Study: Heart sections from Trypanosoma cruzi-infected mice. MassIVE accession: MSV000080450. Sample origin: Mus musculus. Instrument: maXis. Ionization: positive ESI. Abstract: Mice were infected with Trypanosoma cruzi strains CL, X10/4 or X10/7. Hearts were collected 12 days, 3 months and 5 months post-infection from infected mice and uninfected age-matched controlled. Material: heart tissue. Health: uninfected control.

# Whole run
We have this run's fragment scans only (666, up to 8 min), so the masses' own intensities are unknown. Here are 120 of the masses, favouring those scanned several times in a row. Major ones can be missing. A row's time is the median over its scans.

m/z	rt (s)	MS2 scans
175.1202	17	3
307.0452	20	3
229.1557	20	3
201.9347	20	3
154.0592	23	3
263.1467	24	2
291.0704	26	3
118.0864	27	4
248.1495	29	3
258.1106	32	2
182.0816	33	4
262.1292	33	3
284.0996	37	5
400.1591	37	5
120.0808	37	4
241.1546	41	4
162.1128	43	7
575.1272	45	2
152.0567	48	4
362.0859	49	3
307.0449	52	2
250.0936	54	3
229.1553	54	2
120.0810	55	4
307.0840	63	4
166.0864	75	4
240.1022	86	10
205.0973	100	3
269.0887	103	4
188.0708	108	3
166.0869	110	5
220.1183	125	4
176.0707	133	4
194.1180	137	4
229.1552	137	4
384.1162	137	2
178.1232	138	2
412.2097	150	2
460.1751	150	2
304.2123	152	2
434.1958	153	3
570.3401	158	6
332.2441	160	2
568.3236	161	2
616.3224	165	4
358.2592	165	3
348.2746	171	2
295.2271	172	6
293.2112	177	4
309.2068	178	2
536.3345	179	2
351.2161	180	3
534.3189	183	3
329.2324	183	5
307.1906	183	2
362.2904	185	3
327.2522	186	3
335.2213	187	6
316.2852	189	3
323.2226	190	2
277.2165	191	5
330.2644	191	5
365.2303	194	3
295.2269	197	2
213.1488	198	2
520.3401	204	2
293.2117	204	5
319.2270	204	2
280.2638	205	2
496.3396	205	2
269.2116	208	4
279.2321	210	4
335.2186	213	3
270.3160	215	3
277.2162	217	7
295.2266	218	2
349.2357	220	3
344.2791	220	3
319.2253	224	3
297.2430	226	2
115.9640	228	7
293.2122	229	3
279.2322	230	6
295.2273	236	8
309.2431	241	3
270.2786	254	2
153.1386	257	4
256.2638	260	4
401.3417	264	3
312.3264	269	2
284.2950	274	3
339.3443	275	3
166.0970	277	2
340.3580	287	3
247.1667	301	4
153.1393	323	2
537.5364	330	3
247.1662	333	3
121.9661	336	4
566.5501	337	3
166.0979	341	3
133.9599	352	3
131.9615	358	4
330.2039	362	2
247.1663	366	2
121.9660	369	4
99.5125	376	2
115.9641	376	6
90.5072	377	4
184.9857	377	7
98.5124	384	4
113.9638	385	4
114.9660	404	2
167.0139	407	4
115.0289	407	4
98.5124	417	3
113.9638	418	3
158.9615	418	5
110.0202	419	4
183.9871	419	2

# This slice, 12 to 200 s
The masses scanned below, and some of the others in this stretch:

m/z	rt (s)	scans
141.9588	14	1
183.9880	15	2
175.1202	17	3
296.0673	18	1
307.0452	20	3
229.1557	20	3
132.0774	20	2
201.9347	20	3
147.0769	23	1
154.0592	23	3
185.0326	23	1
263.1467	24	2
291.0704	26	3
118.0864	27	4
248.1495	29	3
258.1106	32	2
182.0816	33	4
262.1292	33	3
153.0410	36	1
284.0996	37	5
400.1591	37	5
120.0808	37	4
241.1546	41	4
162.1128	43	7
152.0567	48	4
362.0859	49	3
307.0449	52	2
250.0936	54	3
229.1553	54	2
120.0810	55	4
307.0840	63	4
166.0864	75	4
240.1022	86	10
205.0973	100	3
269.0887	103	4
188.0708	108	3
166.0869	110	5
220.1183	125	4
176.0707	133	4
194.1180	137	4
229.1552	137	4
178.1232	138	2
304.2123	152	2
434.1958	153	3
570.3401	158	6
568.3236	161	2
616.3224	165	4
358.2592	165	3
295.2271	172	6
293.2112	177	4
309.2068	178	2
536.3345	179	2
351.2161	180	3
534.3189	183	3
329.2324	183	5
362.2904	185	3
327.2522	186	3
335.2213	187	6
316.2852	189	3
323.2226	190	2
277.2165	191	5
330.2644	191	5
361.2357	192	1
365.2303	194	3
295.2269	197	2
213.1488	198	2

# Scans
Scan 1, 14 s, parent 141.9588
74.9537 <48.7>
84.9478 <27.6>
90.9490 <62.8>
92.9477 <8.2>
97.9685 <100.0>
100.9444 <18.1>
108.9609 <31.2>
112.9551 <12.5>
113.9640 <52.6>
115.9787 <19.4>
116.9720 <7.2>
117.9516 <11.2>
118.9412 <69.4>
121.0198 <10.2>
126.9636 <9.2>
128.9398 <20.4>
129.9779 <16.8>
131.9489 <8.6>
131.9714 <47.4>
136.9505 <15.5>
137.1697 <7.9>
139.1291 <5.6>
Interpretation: Reads as inorganic or metal-containing ion. Confidence 0.80.

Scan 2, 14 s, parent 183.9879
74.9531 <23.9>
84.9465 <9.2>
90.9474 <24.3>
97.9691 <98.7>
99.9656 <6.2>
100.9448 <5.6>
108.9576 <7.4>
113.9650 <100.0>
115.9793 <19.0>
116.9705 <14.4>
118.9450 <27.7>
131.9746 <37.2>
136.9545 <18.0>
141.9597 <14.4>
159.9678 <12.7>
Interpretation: Reads as inorganic or metal-containing ion. Confidence 0.80.

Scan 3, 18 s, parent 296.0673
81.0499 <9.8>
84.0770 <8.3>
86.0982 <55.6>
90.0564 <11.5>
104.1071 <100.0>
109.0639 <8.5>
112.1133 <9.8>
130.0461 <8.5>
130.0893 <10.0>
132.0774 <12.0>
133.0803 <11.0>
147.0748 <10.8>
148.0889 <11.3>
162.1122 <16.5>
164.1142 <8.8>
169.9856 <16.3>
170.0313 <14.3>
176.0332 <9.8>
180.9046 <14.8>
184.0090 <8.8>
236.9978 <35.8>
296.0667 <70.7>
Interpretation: Likely Glycero-3-phosphocholine, C[N+](C)(C)CCOP(=O)([O-])OCC(O)CO (C8H20NO6P, [M+K]+). Confidence 0.82. Class: Glycerophospholipids. This scan alone may not settle the call.
Candidates for C8H20NO6P [M+K]+, with the chance of each: Glycero-3-phosphocholine, C[N+](C)(C)CCOP(=O)([O-])OCC(O)CO, p=0.82; other, p=0.18

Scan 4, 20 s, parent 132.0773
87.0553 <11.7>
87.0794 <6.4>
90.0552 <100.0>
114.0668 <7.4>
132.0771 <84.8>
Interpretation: Assigned product ions: 90.0552 C3H8NO2+, 87.0553 C3H7N2O+. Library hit: Creatine; C4H9N3O2; [M+H]+; CN(CC(=O)O)C(=N)N. (Organic acids and derivatives > Carboxylic acids and derivatives)

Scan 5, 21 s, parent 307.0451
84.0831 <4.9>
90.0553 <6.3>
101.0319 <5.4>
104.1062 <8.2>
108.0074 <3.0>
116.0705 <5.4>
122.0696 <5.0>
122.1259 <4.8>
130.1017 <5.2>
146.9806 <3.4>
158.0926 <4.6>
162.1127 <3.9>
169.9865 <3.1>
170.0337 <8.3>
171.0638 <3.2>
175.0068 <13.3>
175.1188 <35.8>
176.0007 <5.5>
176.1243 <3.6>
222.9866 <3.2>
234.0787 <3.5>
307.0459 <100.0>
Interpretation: Fragments with one fitting formula: 116.0705 C5H10NO2+, 104.1062 C5H14NO+, 90.0553 C3H8NO2+. Often a marker: 104.1062 (choline); isomers are possible. No formula scored well. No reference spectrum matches.

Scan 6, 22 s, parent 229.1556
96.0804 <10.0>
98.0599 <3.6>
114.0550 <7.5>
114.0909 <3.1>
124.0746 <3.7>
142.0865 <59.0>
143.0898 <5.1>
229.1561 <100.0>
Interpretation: Fragments: 142.0865 C7H12NO2+, 124.0746 C7H10NO+, 114.0550 C5H8NO2+, 96.0804 C6H10N+. Tentatively Tmap, CC(C(=O)N1CCCC1C(=O)[O-])[N+](C)(C)C (C11H21N2O3, [M]+). Confidence 0.69.
Candidates, with the chance of each: Tmap, CC(C(=O)N1CCCC1C(=O)[O-])[N+](C)(C)C as [M]+, p=0.69; C[N+](C)(C)CCC(=O)N1CCCC1C(=O)O as [M]+ (in silico), p=0.03; other, p=0.28

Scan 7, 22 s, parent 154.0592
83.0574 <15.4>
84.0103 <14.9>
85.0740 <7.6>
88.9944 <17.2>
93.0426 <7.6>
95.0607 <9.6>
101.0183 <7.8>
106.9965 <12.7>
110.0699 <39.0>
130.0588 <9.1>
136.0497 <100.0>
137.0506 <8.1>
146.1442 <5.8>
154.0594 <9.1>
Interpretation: Appears at about the same time as scan 4, and the two masses fit one molecule, C4H9N3O2, as [M+H]+ there and [M+Na]+ here. The ion is then C4H9N3NaO2+.
Candidates for C4H9N3O2 [M+Na]+, with the chance of each: Creatine, CN(CC(=O)O)C(=N)N, p=0.28; other, p=0.72

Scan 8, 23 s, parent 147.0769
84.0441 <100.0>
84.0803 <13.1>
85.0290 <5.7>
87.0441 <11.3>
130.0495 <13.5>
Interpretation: Fragment formulas: 130.0495 C5H8NO3+, 85.0290 C4H5O2+, 84.0441 C4H6NO+. Level 2: Glutamine | C5H10N2O3 | [M+H]+ | N=C(O)CCC(N)C(=O)O. Belongs to Organic acids and derivatives > Carboxylic acids and derivatives.

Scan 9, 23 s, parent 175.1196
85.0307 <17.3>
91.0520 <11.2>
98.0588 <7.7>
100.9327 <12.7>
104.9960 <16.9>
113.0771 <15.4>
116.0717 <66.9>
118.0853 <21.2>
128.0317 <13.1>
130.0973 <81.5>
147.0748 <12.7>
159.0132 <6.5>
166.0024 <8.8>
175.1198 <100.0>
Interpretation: Losses from the precursor: CH3NO to 130.0973. Assigned product ions: 130.0973 C5H12N3O+, 118.0853 C5H12NO2+, 116.0717 C5H10NO2+, 91.0520 C2H7N2O2+. Tentatively Arginine, NC(N)=NCCCC(N)C(=O)O (C6H14N4O2, [M+H]+). Confidence 0.59. Class: Carboxylic acids and derivatives.
Candidates for C6H14N4O2 [M+H]+, with the chance of each: Arginine, NC(N)=NCCCC(N)C(=O)O, p=0.59; other, p=0.41

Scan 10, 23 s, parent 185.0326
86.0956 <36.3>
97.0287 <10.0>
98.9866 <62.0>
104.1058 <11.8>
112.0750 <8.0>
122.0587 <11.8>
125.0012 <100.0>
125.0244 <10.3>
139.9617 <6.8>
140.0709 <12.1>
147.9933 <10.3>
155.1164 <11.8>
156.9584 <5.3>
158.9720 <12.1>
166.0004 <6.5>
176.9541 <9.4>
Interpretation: Elutes with scan 8, and the two masses fit one molecule, C5H10N2O3, as [M+H]+ there and [M+K]+ here. Going by this scan only: No formula scored well. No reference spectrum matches.

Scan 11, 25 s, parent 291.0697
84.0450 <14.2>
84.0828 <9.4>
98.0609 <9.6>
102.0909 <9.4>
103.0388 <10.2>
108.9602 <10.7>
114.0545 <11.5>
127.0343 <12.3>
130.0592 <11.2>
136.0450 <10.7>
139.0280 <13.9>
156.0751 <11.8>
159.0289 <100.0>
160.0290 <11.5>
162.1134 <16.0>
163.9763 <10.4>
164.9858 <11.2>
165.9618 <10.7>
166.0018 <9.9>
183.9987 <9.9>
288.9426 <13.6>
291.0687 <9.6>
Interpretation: Losses from the precursor: C5H8O4 to 159.0289. Tentatively Inosine, O=c1nc[nH]c2c1ncn2C1OC(CO)C(O)C1O (C10H12N4O5, [M+Na]+). This scan alone may not settle the call. Confidence 0.69.
Candidates for C10H12N4O5 [M+Na]+, with the chance of each: Inosine, O=c1nc[nH]c2c1ncn2C1OC(CO)C(O)C1O, p=0.69; Allopurinol riboside, OCC1OC(n2ncc3c(O)ncnc32)C(O)C1O, p=0.04; other, p=0.27

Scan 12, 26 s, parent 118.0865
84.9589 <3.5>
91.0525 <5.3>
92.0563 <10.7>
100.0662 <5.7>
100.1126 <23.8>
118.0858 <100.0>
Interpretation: Best ion formula, uncertain: C5H12NO2+.

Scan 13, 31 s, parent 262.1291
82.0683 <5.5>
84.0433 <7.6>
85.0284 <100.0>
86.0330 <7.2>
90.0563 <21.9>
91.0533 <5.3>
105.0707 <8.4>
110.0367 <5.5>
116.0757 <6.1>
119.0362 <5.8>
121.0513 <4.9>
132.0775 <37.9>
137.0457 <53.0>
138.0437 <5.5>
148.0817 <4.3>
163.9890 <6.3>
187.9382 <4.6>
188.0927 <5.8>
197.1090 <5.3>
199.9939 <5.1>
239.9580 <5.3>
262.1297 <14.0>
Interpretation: A weak lead: CAR 4:1;O2, C11H19NO6, [M+H]+. This scan alone may not settle the call. Confidence 0.68.

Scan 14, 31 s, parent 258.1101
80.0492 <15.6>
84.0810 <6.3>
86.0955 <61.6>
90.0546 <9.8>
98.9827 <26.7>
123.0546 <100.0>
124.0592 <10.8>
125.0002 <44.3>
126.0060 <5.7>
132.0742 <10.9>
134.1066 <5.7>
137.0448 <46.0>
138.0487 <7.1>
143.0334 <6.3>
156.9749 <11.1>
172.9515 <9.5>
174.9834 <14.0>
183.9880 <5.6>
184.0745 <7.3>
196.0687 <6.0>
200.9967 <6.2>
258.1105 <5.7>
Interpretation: Peaks explained: 125.0002 C2H6O4P+, 98.9827 H4O4P+, 86.0955 C5H12N+. The ion is C8H21NO6P+.

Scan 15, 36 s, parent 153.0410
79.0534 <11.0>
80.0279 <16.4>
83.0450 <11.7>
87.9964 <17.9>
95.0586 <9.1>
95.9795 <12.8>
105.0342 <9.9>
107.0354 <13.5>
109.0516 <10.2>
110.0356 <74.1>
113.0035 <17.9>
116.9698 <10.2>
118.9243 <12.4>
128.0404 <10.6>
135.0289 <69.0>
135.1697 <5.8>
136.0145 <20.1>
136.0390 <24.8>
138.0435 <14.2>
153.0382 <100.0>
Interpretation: Losses from the precursor: NH3 to 136.0145, HNCO to 110.0356, CO2 to 109.0516, CH2O2 to 107.0354. Tentative formulas, best first: C5H5N4O2+ 0.93. If right, neutral C5H4N4O2, [M+H]+. Under C5H5N4O2+: assigned ions: 135.0289 C5H3N4O+, 110.0356 C4H4N3O+. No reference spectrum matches.

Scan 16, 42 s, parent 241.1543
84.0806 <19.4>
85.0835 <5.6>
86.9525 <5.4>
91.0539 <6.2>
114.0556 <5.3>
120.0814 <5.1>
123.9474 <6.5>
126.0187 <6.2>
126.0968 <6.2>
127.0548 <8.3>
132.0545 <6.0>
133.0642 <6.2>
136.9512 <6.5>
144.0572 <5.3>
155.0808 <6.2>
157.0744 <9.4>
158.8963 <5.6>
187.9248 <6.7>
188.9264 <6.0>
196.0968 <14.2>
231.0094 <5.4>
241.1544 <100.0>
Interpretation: Losses from the precursor: C2H7N to 196.0968. Best ion formula, uncertain: C12H21N2O3+. This scan alone may not settle the call. Confidence 0.75.

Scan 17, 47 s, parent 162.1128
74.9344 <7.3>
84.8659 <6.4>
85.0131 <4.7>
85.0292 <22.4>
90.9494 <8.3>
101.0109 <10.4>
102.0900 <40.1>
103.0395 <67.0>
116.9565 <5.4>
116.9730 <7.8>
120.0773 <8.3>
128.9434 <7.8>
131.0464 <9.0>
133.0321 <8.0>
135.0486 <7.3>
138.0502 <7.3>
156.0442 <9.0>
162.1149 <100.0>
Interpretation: Losses from the precursor: C3H9N to 103.0395. Tentative formulas, best first: C7H16NO3+ 0.28. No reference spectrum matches.

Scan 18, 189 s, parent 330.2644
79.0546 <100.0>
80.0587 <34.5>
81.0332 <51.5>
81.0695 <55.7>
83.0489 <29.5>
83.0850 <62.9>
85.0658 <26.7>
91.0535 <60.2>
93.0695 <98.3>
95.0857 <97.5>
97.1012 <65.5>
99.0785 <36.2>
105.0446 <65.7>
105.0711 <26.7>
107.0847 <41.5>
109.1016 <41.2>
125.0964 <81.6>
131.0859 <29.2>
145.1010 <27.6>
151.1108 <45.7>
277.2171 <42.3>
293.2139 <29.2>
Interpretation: Fragment formulas: 95.0857 C7H11+, 93.0695 C7H9+, 79.0546 C6H7+. Likely formula C18H32O4 ([M+NH4]+, ion C18H36NO4+). Confidence 0.94.

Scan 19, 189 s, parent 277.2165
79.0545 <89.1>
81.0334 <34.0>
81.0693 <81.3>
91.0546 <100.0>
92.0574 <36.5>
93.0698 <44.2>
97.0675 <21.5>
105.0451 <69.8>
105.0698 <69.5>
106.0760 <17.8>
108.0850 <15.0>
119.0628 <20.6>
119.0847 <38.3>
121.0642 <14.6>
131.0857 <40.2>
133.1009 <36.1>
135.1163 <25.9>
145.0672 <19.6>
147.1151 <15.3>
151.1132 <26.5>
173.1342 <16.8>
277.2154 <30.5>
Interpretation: Appears at about the same time as scan 18, and together they fit one molecule, C18H32O4, as [M+NH4]+ there and [M+H-2H2O]+ here. The ion is then C18H29O2+.

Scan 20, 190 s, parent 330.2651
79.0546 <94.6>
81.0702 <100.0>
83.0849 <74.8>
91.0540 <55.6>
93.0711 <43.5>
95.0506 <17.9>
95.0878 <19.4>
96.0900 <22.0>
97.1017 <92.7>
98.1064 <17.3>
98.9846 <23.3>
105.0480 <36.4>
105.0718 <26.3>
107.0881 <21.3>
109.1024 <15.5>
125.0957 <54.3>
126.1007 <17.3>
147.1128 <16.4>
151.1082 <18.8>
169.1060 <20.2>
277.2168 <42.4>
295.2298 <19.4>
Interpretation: Peaks explained: 81.0702 C6H9+, 79.0546 C6H7+. Likely formula C18H32O4 ([M+NH4]+, ion C18H36NO4+). Confidence 0.93.

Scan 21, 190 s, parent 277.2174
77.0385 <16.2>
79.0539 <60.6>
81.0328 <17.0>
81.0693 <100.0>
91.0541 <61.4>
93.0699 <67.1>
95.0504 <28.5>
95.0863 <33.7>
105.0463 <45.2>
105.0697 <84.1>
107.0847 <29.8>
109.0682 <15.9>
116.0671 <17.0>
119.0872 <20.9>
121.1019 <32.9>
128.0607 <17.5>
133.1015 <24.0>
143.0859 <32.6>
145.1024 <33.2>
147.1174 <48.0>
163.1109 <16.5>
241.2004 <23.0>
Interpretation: Appears at about the same time as scan 18, and the two masses fit one molecule, C18H32O4, as [M+NH4]+ there and [M+H-2H2O]+ here. The ion is then C18H29O2+.

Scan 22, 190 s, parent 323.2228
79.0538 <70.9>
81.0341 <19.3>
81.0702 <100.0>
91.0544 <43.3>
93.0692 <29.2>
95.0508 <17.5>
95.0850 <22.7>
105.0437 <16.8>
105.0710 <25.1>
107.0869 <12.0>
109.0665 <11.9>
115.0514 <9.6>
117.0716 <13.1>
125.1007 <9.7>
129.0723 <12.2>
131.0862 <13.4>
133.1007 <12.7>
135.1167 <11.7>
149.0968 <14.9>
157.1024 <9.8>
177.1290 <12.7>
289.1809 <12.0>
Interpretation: The ion is C19H31O4+. Confidence 1.00.

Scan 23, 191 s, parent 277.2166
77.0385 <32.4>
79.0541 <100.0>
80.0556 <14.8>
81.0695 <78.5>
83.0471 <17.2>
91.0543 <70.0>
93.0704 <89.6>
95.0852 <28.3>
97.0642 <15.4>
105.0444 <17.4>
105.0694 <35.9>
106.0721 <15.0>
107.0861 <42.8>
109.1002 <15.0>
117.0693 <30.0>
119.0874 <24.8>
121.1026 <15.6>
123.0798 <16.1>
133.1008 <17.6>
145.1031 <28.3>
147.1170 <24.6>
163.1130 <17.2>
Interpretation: Comes out with scan 18, and together they fit one molecule, C18H32O4, as [M+NH4]+ there and [M+H-2H2O]+ here. The ion is then C18H29O2+.

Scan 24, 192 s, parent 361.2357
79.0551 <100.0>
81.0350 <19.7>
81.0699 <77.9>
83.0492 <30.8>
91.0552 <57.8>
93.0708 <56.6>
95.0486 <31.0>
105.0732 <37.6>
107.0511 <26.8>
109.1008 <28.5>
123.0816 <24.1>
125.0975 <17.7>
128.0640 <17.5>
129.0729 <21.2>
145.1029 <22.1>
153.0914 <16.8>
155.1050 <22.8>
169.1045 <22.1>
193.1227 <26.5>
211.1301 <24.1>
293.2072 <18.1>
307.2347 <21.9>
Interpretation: Assigned product ions: 95.0486 C6H7O+, 93.0708 C7H9+, 91.0552 C7H7+, 83.0492 C5H7O+, 81.0699 C6H9+, 79.0551 C6H7+. Best ion formula, uncertain: C22H33O4+. Confidence 0.57.

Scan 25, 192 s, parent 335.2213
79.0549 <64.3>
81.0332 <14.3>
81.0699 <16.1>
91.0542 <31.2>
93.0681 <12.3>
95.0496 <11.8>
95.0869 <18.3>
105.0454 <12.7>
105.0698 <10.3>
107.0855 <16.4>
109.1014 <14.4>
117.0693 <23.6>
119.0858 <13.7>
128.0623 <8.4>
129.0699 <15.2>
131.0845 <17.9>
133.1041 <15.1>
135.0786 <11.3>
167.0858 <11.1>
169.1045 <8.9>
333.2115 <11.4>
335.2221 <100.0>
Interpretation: Comes out with scan 18, and together they fit one molecule, C18H32O4, as [M+NH4]+ there and [M+Na]+ here. Without that clue: Peaks explained: 117.0693 C9H9+, 95.0869 C7H11+, 91.0542 C7H7+, 79.0549 C6H7+. The ion is C20H31O4+. Confidence 1.00.
Candidates for C20H32O5 [M+H-H2O]+, with the chance of each: 15-keto Prostaglandin E1, CCCCCC(=O)C=CC1C(O)CC(=O)C1CCCCCCC(=O)O, p=0.17; PGI2, CCCCCC(O)C=CC1C(O)CC2OC(=CCCCC(=O)O)CC21, p=0.03; other, p=0.80

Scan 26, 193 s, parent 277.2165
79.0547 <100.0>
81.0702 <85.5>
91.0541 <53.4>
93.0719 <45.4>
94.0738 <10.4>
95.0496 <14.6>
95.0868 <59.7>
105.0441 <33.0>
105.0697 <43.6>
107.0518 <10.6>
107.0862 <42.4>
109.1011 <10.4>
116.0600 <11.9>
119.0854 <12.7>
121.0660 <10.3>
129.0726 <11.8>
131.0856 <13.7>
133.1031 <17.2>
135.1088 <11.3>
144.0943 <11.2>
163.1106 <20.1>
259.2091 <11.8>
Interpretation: Comes out with scan 18, and together they fit one molecule, C18H32O4, as [M+NH4]+ there and [M+H-2H2O]+ here. That would make the ion C18H29O2+.

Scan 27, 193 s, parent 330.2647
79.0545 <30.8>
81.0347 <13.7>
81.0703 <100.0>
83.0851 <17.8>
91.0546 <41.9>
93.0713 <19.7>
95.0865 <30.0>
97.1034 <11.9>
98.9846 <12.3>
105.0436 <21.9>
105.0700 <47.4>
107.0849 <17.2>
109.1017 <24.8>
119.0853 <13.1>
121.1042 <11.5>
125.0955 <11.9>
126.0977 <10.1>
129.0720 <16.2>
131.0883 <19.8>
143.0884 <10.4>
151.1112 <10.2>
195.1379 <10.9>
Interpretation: Fragment formulas: 105.0700 C8H9+, 91.0546 C7H7+, 81.0703 C6H9+. The ion is C18H36NO4+. Confidence 1.00.

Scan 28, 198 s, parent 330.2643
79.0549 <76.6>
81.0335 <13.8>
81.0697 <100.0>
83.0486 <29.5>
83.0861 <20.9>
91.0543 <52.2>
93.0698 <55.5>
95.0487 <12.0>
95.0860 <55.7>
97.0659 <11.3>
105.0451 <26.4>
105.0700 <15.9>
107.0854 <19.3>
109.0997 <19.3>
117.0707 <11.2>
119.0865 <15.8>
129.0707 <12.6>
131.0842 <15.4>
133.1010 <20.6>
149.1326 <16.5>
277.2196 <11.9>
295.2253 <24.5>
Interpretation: Fragment formulas: 95.0860 C7H11+, 93.0698 C7H9+, 81.0697 C6H9+, 79.0549 C6H7+. Likely formula C18H32O4 ([M+NH4]+, ion C18H36NO4+). Confidence 0.97.

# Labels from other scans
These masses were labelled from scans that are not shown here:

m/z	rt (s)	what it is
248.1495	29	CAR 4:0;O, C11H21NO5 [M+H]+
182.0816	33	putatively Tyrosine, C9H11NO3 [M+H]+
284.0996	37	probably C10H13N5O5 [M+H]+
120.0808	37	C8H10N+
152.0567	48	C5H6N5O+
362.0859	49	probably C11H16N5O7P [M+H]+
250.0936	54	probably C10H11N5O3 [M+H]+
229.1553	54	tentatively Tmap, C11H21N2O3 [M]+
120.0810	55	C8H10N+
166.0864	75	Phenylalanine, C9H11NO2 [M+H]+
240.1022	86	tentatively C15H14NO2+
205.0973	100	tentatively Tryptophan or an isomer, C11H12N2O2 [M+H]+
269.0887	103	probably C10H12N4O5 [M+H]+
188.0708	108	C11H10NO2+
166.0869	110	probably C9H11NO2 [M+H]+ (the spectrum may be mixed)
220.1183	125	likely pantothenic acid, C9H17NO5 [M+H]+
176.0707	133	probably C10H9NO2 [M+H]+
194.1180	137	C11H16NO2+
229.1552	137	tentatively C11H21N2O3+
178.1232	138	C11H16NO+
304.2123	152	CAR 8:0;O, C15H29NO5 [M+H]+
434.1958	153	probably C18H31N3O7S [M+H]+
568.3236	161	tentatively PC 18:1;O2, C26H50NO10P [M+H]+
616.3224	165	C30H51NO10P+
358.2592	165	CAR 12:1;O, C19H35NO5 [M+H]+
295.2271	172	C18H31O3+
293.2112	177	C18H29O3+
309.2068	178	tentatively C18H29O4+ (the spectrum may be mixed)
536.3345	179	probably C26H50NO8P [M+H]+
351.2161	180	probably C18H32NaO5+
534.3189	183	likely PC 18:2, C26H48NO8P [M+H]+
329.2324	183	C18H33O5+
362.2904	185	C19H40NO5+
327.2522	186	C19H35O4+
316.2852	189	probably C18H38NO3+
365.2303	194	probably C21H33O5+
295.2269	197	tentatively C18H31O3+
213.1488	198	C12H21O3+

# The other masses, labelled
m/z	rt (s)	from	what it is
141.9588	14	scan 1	probably an inorganic or metal-containing ion
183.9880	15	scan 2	probably an inorganic or metal-containing ion
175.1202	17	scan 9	tentatively Arginine, C6H14N4O2 [M+H]+
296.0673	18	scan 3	likely Glycero-3-phosphocholine, C8H20NO6P [M+K]+
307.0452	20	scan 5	unknown
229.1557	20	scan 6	tentatively Tmap, C11H21N2O3 [M]+
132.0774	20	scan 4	putatively Creatine, C4H9N3O2 [M+H]+
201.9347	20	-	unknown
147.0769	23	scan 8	putatively Glutamine, C5H10N2O3 [M+H]+
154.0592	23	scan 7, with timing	probably [M+Na]+ of the molecule that gives 132.0774 (putatively Creatine)
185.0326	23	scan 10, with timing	probably [M+K]+ of the molecule that gives 147.0769 (putatively Glutamine)
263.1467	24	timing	probably [2M+H]+ of the molecule that gives 132.0774 (putatively Creatine)
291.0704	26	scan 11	tentatively Inosine, C10H12N4O5 [M+Na]+
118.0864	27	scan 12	tentatively C5H12NO2+
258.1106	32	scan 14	probably C8H21NO6P+
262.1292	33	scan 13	tentatively CAR 4:1;O2, C11H19NO6 [M+H]+
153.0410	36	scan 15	unknown
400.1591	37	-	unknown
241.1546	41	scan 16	tentatively C12H21N2O3+
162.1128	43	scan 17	unknown
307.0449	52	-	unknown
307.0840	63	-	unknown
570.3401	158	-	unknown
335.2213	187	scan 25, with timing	C20H31O4+, though it may just be [M+Na]+ of the molecule that gives 330.2644 (C18H32O4)
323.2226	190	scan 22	C19H31O4+
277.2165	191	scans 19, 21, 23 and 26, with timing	probably [M+H-2H2O]+ of the molecule that gives 330.2644 (C18H32O4)
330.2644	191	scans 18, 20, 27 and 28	probably C18H32O4 [M+NH4]+
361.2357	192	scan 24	tentatively C22H33O4+

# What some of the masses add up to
- At 20 s, 3 masses probably come from one molecule, putatively Creatine (C4H9N3O2): 132.0774 [M+H]+, 154.0592 [M+Na]+ and 263.1467 [2M+H]+.
- At 23 s, 2 masses probably come from one molecule, putatively Glutamine (C5H10N2O3): 147.0769 [M+H]+ and 185.0326 [M+K]+.
- At 191 s, 2 masses probably come from one molecule, C18H32O4: 330.2644 [M+NH4]+ and 277.2165 [M+H-2H2O]+.